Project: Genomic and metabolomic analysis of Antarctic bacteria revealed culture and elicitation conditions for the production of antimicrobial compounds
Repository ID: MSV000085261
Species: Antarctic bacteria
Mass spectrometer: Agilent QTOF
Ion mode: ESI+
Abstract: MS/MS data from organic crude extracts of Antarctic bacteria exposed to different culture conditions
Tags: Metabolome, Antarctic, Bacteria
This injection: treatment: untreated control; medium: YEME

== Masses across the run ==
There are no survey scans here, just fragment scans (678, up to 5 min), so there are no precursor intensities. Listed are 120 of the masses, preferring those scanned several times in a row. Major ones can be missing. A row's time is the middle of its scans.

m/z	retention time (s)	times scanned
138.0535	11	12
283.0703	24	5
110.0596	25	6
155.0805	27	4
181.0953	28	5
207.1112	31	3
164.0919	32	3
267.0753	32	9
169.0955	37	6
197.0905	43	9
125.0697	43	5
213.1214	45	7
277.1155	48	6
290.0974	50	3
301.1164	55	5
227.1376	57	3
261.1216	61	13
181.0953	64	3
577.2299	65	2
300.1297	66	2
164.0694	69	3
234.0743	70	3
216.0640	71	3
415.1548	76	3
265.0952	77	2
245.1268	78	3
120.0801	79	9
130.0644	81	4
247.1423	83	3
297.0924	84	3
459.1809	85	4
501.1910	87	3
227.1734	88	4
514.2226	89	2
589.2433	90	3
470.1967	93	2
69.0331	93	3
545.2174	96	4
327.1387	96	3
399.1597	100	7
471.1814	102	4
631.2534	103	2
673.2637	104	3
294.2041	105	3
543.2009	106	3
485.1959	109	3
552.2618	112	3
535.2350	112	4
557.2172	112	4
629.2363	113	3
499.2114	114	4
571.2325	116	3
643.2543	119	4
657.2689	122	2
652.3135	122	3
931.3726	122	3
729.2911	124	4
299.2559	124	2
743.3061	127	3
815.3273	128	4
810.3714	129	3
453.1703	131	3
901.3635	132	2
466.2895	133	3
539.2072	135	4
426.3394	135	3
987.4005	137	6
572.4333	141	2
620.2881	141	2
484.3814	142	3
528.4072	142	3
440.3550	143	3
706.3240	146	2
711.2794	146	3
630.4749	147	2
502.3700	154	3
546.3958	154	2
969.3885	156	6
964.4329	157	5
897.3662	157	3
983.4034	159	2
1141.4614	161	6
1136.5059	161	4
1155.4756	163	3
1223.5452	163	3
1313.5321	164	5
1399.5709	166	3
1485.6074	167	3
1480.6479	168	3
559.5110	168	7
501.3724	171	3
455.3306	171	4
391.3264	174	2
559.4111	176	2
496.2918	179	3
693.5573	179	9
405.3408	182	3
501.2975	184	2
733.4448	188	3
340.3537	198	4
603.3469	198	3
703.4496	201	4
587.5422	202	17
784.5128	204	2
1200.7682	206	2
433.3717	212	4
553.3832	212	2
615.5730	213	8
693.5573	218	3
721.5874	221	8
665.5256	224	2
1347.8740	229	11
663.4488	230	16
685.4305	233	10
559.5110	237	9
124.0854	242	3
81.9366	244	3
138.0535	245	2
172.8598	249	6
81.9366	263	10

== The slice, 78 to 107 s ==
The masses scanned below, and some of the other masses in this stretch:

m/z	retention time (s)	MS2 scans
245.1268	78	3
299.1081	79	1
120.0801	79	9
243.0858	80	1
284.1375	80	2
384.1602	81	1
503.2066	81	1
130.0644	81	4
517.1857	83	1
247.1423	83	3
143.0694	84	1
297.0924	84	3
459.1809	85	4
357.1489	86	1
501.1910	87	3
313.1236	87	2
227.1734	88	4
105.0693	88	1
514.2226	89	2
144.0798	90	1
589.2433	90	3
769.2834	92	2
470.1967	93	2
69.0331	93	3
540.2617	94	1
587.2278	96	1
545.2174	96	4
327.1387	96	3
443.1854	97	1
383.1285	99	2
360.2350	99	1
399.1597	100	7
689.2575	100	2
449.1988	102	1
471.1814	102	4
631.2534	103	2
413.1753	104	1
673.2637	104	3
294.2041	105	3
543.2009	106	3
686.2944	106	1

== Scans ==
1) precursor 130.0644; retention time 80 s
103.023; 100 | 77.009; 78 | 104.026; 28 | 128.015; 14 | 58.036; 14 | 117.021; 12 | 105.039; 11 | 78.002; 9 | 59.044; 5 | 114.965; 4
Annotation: Tentative composition C9H8N+. A better scan would help confirm this.

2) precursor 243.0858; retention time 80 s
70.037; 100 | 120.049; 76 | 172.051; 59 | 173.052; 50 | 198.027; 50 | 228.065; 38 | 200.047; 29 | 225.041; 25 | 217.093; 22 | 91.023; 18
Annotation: The ion is C12H11N4O2+. A better scan would help confirm this.

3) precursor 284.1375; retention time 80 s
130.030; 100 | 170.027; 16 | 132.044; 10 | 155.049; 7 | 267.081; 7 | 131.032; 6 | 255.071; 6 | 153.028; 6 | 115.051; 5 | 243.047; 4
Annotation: The ion is C16H18N3O2+. A better scan would help confirm this.

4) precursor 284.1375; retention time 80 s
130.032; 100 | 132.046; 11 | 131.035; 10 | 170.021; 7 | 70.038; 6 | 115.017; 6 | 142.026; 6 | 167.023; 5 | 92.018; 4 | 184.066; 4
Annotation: The ion is C16H18N3O2+. A better scan would help confirm this. Some main peaks are unassigned, so the spectrum may be mixed.

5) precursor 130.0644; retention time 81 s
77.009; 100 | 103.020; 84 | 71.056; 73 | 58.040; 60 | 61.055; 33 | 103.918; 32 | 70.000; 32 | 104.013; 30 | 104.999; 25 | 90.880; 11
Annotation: Tentative composition C9H8N+. A better scan would help confirm this.

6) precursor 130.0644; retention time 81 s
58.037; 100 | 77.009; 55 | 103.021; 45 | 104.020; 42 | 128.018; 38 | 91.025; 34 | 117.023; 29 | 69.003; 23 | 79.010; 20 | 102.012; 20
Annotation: Tentative composition C9H8N+. A better scan would help confirm this. Some main peaks are unassigned, so the spectrum may be mixed.

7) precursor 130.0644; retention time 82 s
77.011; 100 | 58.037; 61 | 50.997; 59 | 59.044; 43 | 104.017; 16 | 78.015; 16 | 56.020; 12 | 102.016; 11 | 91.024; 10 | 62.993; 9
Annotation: Tentative composition C9H8N+. A better scan would help confirm this. Some main peaks are unassigned, so the spectrum may be mixed.

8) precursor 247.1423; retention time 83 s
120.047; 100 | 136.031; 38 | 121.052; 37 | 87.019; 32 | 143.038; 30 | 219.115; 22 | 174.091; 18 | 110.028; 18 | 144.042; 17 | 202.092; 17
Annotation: Tentative composition C14H19N2O2+. A better scan would help confirm this.

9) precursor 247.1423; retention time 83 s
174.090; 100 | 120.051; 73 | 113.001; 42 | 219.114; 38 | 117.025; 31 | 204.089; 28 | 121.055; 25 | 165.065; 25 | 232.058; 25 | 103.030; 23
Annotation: Tentative composition C14H19N2O2+. A better scan would help confirm this. Some main peaks are unassigned, so the spectrum may be mixed.

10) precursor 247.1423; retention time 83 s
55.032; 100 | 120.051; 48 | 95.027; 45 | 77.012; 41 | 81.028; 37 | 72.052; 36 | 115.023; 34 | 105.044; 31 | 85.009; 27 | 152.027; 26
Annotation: Tentative composition C14H19N2O2+. A better scan would help confirm this. Some main peaks are unassigned, so the spectrum may be mixed.

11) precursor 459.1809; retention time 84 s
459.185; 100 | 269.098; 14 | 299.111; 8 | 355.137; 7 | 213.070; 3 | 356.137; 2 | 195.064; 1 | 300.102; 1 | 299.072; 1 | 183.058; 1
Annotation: [M+Na]+ of C19H32O11; a weak lead is CC(O)CC(=O)OC(C)CC(=O)OC(C)CC(=O)OC(C)CC(=O)OCC(O)CO or something close to it.
Fragment ions: 459.185 C19H32NaO11+ precursor; 299.072 C11H16NaO8+; 269.098 C11H18NaO6+; 213.070 C17H9+; 195.064 C10H11O4+
Structure candidates for C19H32O11 [M+Na]+, most likely first: CC(O)CC(=O)OC(C)CC(=O)OC(C)CC(=O)OC(C)CC(=O)OCC(O)CO: 39%; something else: 61%

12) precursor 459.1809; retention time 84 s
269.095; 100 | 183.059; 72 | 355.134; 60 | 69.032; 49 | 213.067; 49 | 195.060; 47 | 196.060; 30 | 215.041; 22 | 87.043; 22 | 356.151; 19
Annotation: The ion is C19H32NaO11+. A better scan would help confirm this.

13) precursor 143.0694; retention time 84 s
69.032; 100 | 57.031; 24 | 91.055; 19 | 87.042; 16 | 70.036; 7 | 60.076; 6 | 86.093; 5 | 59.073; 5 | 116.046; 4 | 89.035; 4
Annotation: The ion is C7H11O3+. A better scan would help confirm this.
Fragment ions: 69.032 C4H5O+ loss of C3H6O2
Structure candidates, most likely first: Glycidyl methacrylate, C=C(C)C(=O)OCC1CO1 as [M+H]+: 18%; 1,3-dihydroxypropan-2-yl (Z)-but-2-enoate, CC=CC(=O)OC(CO)CO as [M+H-H2O]+: 3%; something else: 79%

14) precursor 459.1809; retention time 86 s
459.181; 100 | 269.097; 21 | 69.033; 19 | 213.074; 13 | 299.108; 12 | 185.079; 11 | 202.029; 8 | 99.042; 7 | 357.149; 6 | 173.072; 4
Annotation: Ion C19H32NaO11+, likely [M+Na]+ of C19H32O11; structure open. Likely class: Carboxylic acids and derivatives. A better scan would help confirm this.
Fragment ions: 459.181 C19H32NaO11+ precursor; 357.149 C15H26NaO8+; 299.108 C12H20NaO7+; 269.097 C11H18NaO6+; 99.042 C3H8NaO2+; 69.033 C4H5O+
Structure candidates for C19H32O11 [M+Na]+, most likely first: CC(O)CC(=O)OC(C)CC(=O)OC(C)CC(=O)OC(C)CC(=O)OCC(O)CO: 35%; something else: 65%

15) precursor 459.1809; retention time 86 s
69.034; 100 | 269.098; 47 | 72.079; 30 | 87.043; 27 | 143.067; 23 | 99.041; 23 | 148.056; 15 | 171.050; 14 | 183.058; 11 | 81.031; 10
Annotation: Ion C19H32NaO11+, likely [M+Na]+ of C19H32O11; structure open. Likely class: Carboxylic acids and derivatives. A better scan would help confirm this.
Fragment ions: 269.098 C11H18NaO6+; 171.050 C4H11O7+; 143.067 C5H12NaO3+; 99.041 C3H8NaO2+; 87.043 C4H7O2+; 81.031 C3H6NaO+; 69.034 C4H5O+
Structure candidates for C19H32O11 [M+Na]+, most likely first: CC(O)CC(=O)OC(C)CC(=O)OC(C)CC(=O)OC(C)CC(=O)OCC(O)CO: 35%; something else: 65%

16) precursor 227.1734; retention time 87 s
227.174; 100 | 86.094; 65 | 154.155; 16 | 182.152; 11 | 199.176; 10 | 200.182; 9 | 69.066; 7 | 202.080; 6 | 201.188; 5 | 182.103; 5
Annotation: The ion is C12H23N2O2+. A better scan would help confirm this.

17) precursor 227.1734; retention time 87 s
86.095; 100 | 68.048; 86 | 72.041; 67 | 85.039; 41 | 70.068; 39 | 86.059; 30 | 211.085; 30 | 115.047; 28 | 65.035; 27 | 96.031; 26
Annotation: Tentative composition C12H23N2O2+.

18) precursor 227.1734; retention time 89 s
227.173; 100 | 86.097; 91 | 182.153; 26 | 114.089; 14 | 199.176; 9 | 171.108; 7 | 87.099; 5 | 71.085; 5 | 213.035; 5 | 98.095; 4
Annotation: Ion C12H23N2O2+, likely [M+H]+ of C12H22N2O2; structure open. A better scan would help confirm this.
Fragment ions: 227.173 C12H23N2O2+ precursor; 182.153 C11H20NO+ loss of CH3NO; 98.095 C6H12N+; 86.097 C5H12N+; 71.085 C5H11+
Structure candidates for C12H22N2O2 [M+H]+, most likely first: Cyclo(L-leucyl-leucyl), CC(C)CC1NC(=O)C(CC(C)C)NC1=O: 46%; Cyclo-(Leu-Ile), CCC(C)C1N=C(O)C(CC(C)C)N=C1O: 4%; something else: 50%

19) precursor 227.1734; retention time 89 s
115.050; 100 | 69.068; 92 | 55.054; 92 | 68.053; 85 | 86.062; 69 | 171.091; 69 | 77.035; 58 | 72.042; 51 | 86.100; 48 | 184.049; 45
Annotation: The ion is C12H23N2O2+. A better scan would help confirm this. Some main peaks are unassigned, so the spectrum may be mixed.

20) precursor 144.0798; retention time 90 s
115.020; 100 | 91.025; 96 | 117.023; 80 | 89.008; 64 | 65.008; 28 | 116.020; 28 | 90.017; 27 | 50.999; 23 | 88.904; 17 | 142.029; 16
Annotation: Tentative composition C10H10N+. A better scan would help confirm this. Some main peaks are unassigned, so the spectrum may be mixed.

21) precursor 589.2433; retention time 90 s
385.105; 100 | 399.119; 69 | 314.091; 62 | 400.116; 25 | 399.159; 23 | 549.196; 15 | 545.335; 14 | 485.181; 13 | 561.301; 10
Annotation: Formula candidates: C34H37O9+, score 0.10.

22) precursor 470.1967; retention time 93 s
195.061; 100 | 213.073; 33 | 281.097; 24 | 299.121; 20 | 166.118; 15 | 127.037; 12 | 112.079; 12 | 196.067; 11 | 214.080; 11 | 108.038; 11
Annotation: Unknown.

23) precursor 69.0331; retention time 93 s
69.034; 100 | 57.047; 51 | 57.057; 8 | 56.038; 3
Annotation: Tentative composition C4H5O+.

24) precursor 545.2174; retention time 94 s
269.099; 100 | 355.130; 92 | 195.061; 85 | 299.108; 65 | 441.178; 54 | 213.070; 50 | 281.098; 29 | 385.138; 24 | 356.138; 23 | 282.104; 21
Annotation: Ion C23H38NaO13+, likely [M+Na]+ of C23H38O13; structure open. Likely class: Carboxylic acids and derivatives.
Fragment ions: 441.178 C21H29O10+; 213.070 C17H9+; 195.061 C8H12NaO4+

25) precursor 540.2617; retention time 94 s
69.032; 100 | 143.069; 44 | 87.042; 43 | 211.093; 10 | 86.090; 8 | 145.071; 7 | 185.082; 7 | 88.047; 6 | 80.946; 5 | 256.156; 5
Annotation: Comes out with scan 24, and the two masses fit one molecule, C23H38O13, as [M+Na]+ there and [M+NH4]+ here. That would make the ion C23H42NO13+.
Fragment ions: 256.156 C13H22NO4+; 185.082 C9H13O4+; 143.069 C7H11O3+; 69.032 C4H5O+

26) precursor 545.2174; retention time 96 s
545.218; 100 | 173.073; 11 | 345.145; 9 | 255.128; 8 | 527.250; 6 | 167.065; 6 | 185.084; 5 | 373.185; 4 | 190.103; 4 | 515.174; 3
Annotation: The ion is C23H38NaO13+. A better scan would help confirm this.

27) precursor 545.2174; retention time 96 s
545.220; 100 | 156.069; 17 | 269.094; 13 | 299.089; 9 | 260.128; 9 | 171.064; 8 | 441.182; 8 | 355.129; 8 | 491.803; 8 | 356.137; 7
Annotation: The ion is C23H38NaO13+. A better scan would help confirm this.

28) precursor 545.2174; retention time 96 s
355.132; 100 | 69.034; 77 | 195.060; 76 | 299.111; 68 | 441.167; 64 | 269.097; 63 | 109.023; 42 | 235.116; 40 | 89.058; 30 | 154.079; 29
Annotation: Ion C23H38NaO13+, likely [M+Na]+ of C23H38O13; structure open. Likely class: Carboxylic acids and derivatives. A better scan would help confirm this.
Fragment ions: 355.132 C15H24NaO8+; 235.116 C10H19O6+; 89.058 C4H9O2+; 69.034 C4H5O+

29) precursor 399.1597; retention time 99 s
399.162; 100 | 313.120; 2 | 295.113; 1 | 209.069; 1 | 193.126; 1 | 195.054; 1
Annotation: The ion is C17H28NaO9+. A better scan would help confirm this.

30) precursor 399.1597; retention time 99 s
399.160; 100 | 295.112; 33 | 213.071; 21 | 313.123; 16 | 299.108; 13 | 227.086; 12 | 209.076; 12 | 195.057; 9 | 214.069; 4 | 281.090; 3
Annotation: Ion C17H28NaO9+, likely [M+Na]+ of C17H28O9; structure open. Likely class: Carboxylic acids and derivatives.
Fragment ions: 399.160 C17H28NaO9+ precursor; 313.123 C13H22NaO7+ loss of C4H6O2; 299.108 C12H20NaO7+; 295.112 C13H20NaO6+; 227.086 C9H16NaO5+; 213.071 C8H14NaO5+; 209.076 C9H14NaO4+
Structure candidates for C17H28O9 [M+Na]+, most likely first: COC(=O)CC(C)OC(=O)CC(C)OC(=O)CC(C)OC(=O)CC(C)O (in silico): 20%; something else: 80%

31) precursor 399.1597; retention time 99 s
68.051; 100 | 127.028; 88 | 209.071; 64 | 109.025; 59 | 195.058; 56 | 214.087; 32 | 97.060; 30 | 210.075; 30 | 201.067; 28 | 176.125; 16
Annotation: The ion is C17H28NaO9+. A better scan would help confirm this. Some main peaks are unassigned, so the spectrum may be mixed.

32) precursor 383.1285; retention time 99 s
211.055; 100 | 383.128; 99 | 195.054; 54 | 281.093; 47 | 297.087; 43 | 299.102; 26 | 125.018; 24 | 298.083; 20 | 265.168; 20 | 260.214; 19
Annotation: Tentative composition C16H24NaO9+. A better scan would help confirm this.

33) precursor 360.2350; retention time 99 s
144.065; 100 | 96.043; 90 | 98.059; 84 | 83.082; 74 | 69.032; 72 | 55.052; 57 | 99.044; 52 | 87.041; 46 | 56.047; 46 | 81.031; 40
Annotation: Unknown.

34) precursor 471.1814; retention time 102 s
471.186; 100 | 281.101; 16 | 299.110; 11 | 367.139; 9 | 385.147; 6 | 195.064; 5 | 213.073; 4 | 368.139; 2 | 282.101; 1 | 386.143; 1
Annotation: [M+Na]+ of C20H32O11, probably CC(O)CC(=O)OC(C)CC(=O)OC(C)CC(=O)OC(C)CC(=O)OC(C)CC(=O)O. Likely class: Carboxylic acids and derivatives.
Structure candidates for C20H32O11 [M+Na]+, most likely first: CC(O)CC(=O)OC(C)CC(=O)OC(C)CC(=O)OC(C)CC(=O)OC(C)CC(=O)O: 78%; something else: 22%

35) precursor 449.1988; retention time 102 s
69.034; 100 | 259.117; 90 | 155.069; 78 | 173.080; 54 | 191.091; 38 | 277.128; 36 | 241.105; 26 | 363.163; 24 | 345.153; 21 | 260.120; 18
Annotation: Appears at about the same time as scan 34, and the two masses fit one molecule, C20H32O11, as [M+Na]+ there and [M+H]+ here. Tentatively CC(O)CC(=O)OC(C)CC(=O)OC(C)CC(=O)OC(C)CC(=O)OC(C)CC(=O)O (C20H32O11, [M+H]+). Likely class: Carboxylic acids and derivatives.
Fragment ions: 363.163 C16H27O9+ loss of C4H6O2; 345.153 C16H25O8+; 277.128 C12H21O7+; 259.117 C12H19O6+; 241.105 C12H17O5+; 191.091 C8H15O5+; 173.080 C8H13O4+; 155.069 C8H11O3+; 69.034 C4H5O+
Structure candidates for C20H32O11 [M+H]+, most likely first: CC(O)CC(=O)OC(C)CC(=O)OC(C)CC(=O)OC(C)CC(=O)OC(C)CC(=O)O: 65%; something else: 35%

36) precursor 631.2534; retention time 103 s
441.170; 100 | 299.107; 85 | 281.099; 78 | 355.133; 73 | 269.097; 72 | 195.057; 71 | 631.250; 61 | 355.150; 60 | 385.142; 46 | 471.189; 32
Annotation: Ion C27H44NaO15+, likely [M+Na]+ of C27H44O15; structure open. Likely class: Carboxylic acids and derivatives.
Fragment ions: 631.250 C27H44NaO15+ precursor; 385.142 C16H26NaO9+; 355.133 C15H24NaO8+
Structure candidates for C27H44O15 [M+Na]+, most likely first: CC(O)CC(=O)OC(C)CC(=O)OC(C)CC(=O)OC(C)CC(=O)OC(C)CC(=O)OC(C)CC(=O)OCC(O)CO (in silico): 16%; CC(O)CC(=O)OC(C)CC(=O)OC(C)CC(=O)OCC(O)COC(=O)CC(C)OC(=O)CC(C)OC(=O)CC(C)O: 4%; something else: 80%

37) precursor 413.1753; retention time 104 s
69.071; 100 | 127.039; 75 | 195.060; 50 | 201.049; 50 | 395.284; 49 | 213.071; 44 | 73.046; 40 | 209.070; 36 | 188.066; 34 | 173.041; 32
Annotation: Ion C18H30NaO9+, likely [M+Na]+ of C18H30O9; structure open. A better scan would help confirm this.
Fragment ions: 213.071 C8H14NaO5+; 173.041 C5H10NaO5+; 127.039 C6H7O3+; 69.071 C5H9+
Structure candidates for C18H30O9 [M+Na]+, most likely first: CCOC(=O)CC(C)OC(=O)CC(C)OC(=O)CC(C)OC(=O)CC(C)O (in silico): 13%; something else: 87%

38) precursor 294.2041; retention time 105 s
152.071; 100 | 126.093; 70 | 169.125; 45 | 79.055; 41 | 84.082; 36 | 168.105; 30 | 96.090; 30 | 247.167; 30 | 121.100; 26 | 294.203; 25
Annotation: Tentative composition C17H28NO3+. A better scan would help confirm this. Some main peaks are unassigned, so the spectrum may be mixed.

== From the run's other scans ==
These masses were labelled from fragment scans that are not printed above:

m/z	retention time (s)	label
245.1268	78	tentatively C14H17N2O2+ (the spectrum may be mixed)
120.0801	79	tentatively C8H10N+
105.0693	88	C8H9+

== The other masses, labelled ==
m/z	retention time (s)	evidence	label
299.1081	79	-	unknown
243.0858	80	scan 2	probably C12H11N4O2+
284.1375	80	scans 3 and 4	probably C16H18N3O2+
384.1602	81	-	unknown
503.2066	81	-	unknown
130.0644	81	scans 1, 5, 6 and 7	tentatively C9H8N+
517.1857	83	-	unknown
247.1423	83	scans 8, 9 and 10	tentatively C14H19N2O2+
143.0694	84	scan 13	probably C7H11O3+
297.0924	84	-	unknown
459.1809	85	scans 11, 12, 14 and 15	tentatively CC(O)CC(=O)OC(C)CC(=O)OC(C)CC(=O)OC(C)CC(=O)OCC(O)CO or an isomer, C19H32O11 [M+Na]+
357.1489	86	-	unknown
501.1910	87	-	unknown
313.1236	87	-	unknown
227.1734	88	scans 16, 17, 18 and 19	probably C12H22N2O2 [M+H]+
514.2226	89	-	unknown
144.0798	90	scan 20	tentatively C10H10N+ (the spectrum may be mixed)
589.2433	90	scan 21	unknown
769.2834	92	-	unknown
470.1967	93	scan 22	unknown
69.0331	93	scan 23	tentatively C4H5O+
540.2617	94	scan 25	probably C23H38O13 [M+NH4]+
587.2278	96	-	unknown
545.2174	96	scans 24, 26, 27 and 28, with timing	probably [M+Na]+ of the molecule that gives 540.2617 (C23H38O13)
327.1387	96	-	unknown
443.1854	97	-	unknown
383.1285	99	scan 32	tentatively C16H24NaO9+
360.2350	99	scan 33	unknown
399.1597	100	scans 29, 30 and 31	probably C17H28O9 [M+Na]+
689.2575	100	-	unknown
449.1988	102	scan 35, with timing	probably [M+H]+ of the molecule that gives 471.1814 (C20H32O11)
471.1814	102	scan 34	likely CC(O)CC(=O)OC(C)CC(=O)OC(C)CC(=O)OC(C)CC(=O)OC(C)CC(=O)O, C20H32O11 [M+Na]+
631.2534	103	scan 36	probably C27H44O15 [M+Na]+
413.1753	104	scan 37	probably C18H30O9 [M+Na]+
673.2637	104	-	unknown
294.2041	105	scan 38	tentatively C17H28NO3+ (the spectrum may be mixed)
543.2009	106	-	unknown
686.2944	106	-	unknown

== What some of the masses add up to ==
- At 94 s, 2 masses probably come from one molecule, C23H38O13: 540.2617 [M+NH4]+ and 545.2174 [M+Na]+.
- At 102 s, 2 masses probably come from one molecule, likely CC(O)CC(=O)OC(C)CC(=O)OC(C)CC(=O)OC(C)CC(=O)OC(C)CC(=O)O (C20H32O11): 471.1814 [M+Na]+ and 449.1988 [M+H]+.